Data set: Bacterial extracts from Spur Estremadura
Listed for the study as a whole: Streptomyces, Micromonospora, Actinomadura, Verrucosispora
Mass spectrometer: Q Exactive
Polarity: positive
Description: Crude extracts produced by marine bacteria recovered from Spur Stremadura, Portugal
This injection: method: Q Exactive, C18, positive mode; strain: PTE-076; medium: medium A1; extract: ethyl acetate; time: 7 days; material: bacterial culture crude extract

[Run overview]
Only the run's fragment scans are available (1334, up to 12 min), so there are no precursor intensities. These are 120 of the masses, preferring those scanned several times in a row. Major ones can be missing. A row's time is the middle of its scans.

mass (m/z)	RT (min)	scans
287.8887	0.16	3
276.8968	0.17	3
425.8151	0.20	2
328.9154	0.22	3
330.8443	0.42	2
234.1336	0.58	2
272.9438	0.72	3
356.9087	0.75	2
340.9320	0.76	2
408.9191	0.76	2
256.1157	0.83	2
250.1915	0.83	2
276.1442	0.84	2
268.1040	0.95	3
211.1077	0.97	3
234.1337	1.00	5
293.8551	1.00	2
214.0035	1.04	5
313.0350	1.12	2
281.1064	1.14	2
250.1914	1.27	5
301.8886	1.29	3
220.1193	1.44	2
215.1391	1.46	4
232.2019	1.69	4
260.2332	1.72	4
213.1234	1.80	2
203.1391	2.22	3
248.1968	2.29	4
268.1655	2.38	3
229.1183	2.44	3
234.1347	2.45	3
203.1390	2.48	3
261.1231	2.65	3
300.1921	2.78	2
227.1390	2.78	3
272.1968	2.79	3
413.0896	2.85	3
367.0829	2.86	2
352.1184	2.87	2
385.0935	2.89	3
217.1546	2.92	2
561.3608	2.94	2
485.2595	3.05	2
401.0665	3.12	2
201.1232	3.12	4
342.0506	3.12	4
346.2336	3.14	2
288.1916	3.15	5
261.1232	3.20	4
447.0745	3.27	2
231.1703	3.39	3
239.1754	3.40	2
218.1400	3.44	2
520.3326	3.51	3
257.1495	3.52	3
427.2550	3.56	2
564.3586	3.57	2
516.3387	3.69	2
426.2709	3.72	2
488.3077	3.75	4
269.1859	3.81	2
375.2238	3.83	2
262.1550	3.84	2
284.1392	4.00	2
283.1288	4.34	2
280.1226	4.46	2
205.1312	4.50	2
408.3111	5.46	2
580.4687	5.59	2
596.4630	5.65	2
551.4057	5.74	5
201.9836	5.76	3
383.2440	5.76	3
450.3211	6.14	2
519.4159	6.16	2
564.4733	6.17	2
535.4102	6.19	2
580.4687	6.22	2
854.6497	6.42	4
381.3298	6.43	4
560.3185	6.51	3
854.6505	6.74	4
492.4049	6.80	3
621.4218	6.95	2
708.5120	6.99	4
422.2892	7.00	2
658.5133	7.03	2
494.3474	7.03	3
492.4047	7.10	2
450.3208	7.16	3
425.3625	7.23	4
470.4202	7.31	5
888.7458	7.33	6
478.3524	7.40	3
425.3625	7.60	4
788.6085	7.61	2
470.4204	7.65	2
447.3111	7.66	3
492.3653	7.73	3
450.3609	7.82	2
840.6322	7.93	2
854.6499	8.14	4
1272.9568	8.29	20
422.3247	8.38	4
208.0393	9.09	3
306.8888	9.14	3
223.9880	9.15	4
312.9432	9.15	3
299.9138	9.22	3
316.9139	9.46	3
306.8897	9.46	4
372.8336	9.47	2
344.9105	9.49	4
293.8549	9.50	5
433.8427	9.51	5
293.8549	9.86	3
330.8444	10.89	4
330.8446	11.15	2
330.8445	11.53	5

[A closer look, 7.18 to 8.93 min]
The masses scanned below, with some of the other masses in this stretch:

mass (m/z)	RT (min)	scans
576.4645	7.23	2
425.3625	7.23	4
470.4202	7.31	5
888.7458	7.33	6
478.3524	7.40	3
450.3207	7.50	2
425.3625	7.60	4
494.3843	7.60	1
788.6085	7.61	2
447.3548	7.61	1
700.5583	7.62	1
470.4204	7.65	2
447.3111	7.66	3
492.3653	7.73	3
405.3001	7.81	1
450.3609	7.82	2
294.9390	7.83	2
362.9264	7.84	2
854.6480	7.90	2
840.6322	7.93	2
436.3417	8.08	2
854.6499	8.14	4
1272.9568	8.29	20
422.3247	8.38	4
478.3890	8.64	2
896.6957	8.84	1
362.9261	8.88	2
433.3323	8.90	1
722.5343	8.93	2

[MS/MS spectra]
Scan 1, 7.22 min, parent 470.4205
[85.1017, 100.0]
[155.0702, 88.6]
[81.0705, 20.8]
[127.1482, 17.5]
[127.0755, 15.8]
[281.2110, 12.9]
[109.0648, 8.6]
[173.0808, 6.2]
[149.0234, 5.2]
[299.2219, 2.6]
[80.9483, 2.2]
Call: The ion is C28H56NO4+. Likely class: Fatty Acyls.
Peak assignments:
173.0808 C8H13O4+
155.0702 C8H11O3+
127.1482 C9H19+
127.0755 C7H11O2+
109.0648 C7H9O+
85.1017 C6H13+
81.0705 C6H9+

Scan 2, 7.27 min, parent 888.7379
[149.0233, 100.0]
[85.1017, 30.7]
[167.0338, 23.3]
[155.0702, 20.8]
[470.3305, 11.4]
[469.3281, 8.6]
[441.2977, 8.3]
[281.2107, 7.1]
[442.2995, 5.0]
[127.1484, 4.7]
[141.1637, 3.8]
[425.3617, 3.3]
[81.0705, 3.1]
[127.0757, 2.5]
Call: Fragments with one fitting formula: 155.0702 C8H11O3+, 85.1017 C6H13+. No confident formula. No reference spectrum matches.

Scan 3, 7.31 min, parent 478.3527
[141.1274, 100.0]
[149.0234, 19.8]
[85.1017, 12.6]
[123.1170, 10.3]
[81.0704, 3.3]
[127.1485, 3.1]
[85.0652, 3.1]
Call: Best ion formula, uncertain: C28H48NO5+.
Peak assignments:
149.0234 C8H5O3+
141.1274 C9H17O+
123.1170 C9H15+
85.1017 C6H13+

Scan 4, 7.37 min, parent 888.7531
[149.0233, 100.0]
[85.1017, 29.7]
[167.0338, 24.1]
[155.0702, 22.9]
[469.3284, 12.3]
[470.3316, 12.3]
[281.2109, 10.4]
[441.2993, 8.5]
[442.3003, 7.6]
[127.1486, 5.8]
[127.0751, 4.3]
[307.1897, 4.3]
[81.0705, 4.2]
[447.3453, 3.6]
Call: Fragments with one fitting formula: 155.0702 C8H11O3+, 127.1486 C9H19+, 85.1017 C6H13+. No confident formula. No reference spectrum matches.

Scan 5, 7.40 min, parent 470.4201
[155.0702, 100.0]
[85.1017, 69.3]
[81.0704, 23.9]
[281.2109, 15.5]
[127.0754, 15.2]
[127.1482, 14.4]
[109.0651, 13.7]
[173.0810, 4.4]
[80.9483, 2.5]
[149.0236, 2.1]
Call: The ion is C28H56NO4+.
Peak assignments:
173.0810 C8H13O4+
155.0702 C8H11O3+
127.1482 C9H19+
127.0754 C7H11O2+
109.0651 C7H9O+
85.1017 C6H13+
81.0704 C6H9+

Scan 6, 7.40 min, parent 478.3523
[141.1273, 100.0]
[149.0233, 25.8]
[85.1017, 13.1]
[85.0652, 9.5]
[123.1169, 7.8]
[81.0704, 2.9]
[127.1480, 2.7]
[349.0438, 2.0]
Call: Best ion formula, uncertain: C28H48NO5+.
Peak assignments:
149.0233 C8H5O3+
141.1273 C9H17O+
123.1169 C9H15+
85.1017 C6H13+
85.0652 C5H9O+

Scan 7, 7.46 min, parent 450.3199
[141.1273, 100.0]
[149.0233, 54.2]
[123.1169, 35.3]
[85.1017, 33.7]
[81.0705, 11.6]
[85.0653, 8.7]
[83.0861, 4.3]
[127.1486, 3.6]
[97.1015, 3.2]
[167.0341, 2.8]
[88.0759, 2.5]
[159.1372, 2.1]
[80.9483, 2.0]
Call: Ion C26H44NO5+, likely [M+NH4]+ of C26H40O5; structure open. Likely class: Benzene and substituted derivatives.
Peak assignments:
149.0233 C8H5O3+
141.1273 C9H17O+
123.1169 C9H15+
85.1017 C6H13+
85.0653 C5H9O+
83.0861 C6H11+
81.0705 C6H9+

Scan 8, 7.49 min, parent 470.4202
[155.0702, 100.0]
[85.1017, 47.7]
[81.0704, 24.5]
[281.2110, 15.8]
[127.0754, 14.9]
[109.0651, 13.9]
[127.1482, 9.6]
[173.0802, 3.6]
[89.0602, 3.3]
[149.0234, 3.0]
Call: The ion is C28H56NO4+. Likely class: Fatty Acyls.
Peak assignments:
155.0702 C8H11O3+
127.1482 C9H19+
127.0754 C7H11O2+
109.0651 C7H9O+
85.1017 C6H13+
81.0704 C6H9+

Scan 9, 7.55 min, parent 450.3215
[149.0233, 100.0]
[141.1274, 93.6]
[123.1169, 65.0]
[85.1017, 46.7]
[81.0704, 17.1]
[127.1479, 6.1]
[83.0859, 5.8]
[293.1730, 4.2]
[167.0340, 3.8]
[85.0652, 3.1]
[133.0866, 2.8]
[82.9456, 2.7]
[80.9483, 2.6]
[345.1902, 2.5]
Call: The ion is C26H44NO5+. Likely class: Benzene and substituted derivatives.
Peak assignments:
149.0233 C8H5O3+
141.1274 C9H17O+
127.1479 C9H19+
123.1169 C9H15+
85.1017 C6H13+
83.0859 C6H11+
81.0704 C6H9+

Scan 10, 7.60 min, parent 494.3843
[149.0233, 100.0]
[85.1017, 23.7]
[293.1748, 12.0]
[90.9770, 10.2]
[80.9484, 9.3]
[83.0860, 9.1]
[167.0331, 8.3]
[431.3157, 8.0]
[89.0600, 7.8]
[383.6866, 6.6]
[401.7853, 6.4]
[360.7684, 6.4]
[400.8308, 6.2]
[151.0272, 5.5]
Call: Ion C29H52NO5+, likely [M+NH4]+ of C29H48O5; structure open.
Peak assignments:
431.3157 C27H43O4+
293.1748 C17H25O4+
167.0331 C8H7O4+
149.0233 C8H5O3+
85.1017 C6H13+
83.0860 C6H11+

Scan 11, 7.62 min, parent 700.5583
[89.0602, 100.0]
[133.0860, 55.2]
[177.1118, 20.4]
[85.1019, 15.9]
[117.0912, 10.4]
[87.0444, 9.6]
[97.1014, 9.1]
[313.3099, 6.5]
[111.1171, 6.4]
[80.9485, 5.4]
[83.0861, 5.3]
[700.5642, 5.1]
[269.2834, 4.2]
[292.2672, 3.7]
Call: Ion C36H78NO11+, likely [M+NH4]+ of C36H74O11; structure open. Likely class: Organooxygen compounds.
Candidates for C36H74O11 [M+NH4]+, with the chance of each:
CCCCCCCCCCCCCCCCOCCOCCOCCOCCOCCOCCOCCOCCOCCOCCO: 50%
other: 50%
Peak assignments:
700.5642 C36H78NO11+ (precursor)
313.3099 C20H41O2+
269.2834 C18H37O+
177.1118 C8H17O4+
133.0860 C6H13O3+
117.0912 C6H13O2+
111.1171 C8H15+
97.1014 C7H13+
89.0602 C4H9O2+
87.0444 C4H7O2+
85.1019 C6H13+
83.0861 C6H11+

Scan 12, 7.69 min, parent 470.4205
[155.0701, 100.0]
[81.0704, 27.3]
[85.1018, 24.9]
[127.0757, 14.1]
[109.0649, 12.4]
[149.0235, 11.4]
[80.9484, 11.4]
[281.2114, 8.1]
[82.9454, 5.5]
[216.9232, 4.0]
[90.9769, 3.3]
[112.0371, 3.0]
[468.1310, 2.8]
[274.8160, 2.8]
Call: The ion is C28H56NO4+. Likely class: Fatty Acyls.
Peak assignments:
155.0701 C8H11O3+
127.0757 C7H11O2+
109.0649 C7H9O+
85.1018 C6H13+
81.0704 C6H9+

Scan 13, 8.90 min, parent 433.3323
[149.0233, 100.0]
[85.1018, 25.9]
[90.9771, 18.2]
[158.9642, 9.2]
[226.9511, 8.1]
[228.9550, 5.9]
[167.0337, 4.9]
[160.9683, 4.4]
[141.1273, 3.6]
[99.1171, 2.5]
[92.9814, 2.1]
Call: Ion C27H45O4+, likely [M+H]+ of C27H44O4; structure open.
Peak assignments:
167.0337 C8H7O4+
149.0233 C8H5O3+
85.1018 C6H13+

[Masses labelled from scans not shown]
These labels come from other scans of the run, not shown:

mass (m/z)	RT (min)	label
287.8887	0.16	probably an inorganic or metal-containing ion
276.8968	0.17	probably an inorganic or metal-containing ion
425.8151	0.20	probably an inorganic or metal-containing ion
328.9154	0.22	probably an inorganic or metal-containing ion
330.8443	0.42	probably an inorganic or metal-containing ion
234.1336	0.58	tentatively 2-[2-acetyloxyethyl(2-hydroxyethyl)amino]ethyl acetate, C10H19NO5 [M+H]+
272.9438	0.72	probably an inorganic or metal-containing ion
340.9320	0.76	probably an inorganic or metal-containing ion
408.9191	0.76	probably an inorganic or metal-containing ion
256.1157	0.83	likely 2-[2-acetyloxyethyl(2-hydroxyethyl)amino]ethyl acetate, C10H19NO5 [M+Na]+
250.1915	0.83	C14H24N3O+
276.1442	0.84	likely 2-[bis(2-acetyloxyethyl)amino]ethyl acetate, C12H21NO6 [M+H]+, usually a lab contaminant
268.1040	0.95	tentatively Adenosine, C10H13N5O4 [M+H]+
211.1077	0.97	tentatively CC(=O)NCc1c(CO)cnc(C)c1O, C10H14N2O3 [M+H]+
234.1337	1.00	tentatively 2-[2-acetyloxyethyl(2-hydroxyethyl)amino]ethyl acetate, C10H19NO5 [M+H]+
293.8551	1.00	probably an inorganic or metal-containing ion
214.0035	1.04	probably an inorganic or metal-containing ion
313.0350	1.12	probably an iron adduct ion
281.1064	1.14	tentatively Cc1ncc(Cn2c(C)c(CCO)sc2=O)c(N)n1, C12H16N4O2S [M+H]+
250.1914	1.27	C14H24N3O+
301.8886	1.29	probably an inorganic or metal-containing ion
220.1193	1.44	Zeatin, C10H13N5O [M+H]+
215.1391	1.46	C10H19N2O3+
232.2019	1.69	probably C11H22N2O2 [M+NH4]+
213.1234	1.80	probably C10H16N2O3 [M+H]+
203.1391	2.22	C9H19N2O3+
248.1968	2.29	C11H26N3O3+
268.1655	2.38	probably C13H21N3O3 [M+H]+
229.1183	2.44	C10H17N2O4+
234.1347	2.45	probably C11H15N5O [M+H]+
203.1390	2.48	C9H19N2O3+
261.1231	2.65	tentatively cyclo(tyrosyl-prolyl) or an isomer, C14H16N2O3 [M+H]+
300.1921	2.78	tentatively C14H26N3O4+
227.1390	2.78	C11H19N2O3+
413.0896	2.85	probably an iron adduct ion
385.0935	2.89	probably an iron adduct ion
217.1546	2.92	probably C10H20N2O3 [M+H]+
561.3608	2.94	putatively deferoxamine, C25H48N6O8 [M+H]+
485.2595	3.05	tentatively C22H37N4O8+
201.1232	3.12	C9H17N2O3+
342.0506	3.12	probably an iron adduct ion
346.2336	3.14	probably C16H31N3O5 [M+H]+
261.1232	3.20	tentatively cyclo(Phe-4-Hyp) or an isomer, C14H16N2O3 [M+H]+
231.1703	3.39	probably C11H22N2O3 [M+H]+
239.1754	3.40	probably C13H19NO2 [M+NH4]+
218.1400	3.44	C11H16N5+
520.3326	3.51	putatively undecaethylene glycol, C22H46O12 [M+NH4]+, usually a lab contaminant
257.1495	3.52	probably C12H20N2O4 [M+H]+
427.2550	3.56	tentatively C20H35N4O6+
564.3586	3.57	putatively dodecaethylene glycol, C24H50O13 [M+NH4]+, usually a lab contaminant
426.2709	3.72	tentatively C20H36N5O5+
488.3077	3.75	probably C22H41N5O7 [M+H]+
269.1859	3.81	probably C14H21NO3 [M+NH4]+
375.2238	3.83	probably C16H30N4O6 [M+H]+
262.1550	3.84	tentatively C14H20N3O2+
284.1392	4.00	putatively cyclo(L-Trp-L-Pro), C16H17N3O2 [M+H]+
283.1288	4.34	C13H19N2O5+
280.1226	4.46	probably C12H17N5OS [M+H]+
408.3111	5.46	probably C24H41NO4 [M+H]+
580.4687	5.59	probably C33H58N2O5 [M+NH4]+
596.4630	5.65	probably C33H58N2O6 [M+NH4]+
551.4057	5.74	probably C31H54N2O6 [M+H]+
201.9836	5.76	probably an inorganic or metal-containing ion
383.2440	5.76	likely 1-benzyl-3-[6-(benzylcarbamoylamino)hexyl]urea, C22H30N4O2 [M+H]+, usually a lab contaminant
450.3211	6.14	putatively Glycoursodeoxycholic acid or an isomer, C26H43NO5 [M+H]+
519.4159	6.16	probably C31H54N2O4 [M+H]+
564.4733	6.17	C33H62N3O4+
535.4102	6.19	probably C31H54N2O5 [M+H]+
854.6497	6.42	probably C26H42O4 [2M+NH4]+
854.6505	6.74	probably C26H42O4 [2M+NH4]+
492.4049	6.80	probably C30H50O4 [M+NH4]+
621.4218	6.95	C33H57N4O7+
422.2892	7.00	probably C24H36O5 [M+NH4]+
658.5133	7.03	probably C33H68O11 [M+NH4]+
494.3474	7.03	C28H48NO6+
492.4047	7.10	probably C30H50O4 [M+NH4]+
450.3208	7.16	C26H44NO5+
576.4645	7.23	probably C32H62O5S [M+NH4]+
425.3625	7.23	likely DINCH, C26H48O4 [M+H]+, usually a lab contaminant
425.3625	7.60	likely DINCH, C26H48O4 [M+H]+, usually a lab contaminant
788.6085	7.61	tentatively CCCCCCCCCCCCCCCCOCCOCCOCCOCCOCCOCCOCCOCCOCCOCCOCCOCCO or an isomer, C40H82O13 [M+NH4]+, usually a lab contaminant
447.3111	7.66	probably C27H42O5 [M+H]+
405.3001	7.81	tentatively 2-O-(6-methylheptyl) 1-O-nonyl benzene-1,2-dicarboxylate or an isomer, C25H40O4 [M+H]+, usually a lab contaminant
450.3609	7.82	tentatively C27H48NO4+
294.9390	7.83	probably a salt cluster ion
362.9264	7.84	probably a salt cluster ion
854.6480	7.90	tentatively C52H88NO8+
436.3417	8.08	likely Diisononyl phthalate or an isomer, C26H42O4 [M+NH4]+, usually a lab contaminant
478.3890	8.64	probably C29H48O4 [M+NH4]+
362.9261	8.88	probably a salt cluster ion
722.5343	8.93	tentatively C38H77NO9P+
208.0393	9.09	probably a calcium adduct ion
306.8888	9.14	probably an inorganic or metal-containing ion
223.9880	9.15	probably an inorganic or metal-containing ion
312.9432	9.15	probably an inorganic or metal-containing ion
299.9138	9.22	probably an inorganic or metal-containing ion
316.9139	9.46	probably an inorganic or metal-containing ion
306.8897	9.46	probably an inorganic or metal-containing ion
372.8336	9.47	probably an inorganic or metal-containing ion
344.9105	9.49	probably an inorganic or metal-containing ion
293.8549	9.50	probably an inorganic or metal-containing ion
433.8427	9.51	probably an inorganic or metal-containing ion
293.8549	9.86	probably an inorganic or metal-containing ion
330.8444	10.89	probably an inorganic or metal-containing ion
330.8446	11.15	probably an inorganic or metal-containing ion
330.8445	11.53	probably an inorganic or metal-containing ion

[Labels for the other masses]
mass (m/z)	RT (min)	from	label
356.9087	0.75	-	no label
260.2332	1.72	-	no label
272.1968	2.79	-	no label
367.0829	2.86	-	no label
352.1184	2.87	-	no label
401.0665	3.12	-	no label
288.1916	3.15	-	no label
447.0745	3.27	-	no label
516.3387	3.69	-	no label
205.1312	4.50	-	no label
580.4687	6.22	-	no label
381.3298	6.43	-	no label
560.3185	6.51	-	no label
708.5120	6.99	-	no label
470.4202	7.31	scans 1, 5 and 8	C28H56NO4+
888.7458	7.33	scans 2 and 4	no label
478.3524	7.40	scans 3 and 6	tentatively C28H48NO5+
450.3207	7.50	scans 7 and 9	probably C26H40O5 [M+NH4]+
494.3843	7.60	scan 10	probably C29H48O5 [M+NH4]+
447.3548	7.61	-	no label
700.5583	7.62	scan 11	probably C36H74O11 [M+NH4]+
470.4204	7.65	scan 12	C28H56NO4+
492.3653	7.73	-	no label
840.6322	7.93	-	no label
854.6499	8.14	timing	probably [2M+NH4]+ of the molecule that gives 436.3417 (likely Diisononyl phthalate or an isomer), usually a lab contaminant
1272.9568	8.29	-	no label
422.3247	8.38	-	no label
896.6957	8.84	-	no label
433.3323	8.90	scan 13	probably C27H44O4 [M+H]+

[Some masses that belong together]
- At 8.08 min, 2 masses probably come from one molecule, likely Diisononyl phthalate or an isomer (C26H42O4), usually a lab contaminant: 436.3417 [M+NH4]+ and 854.6499 [2M+NH4]+.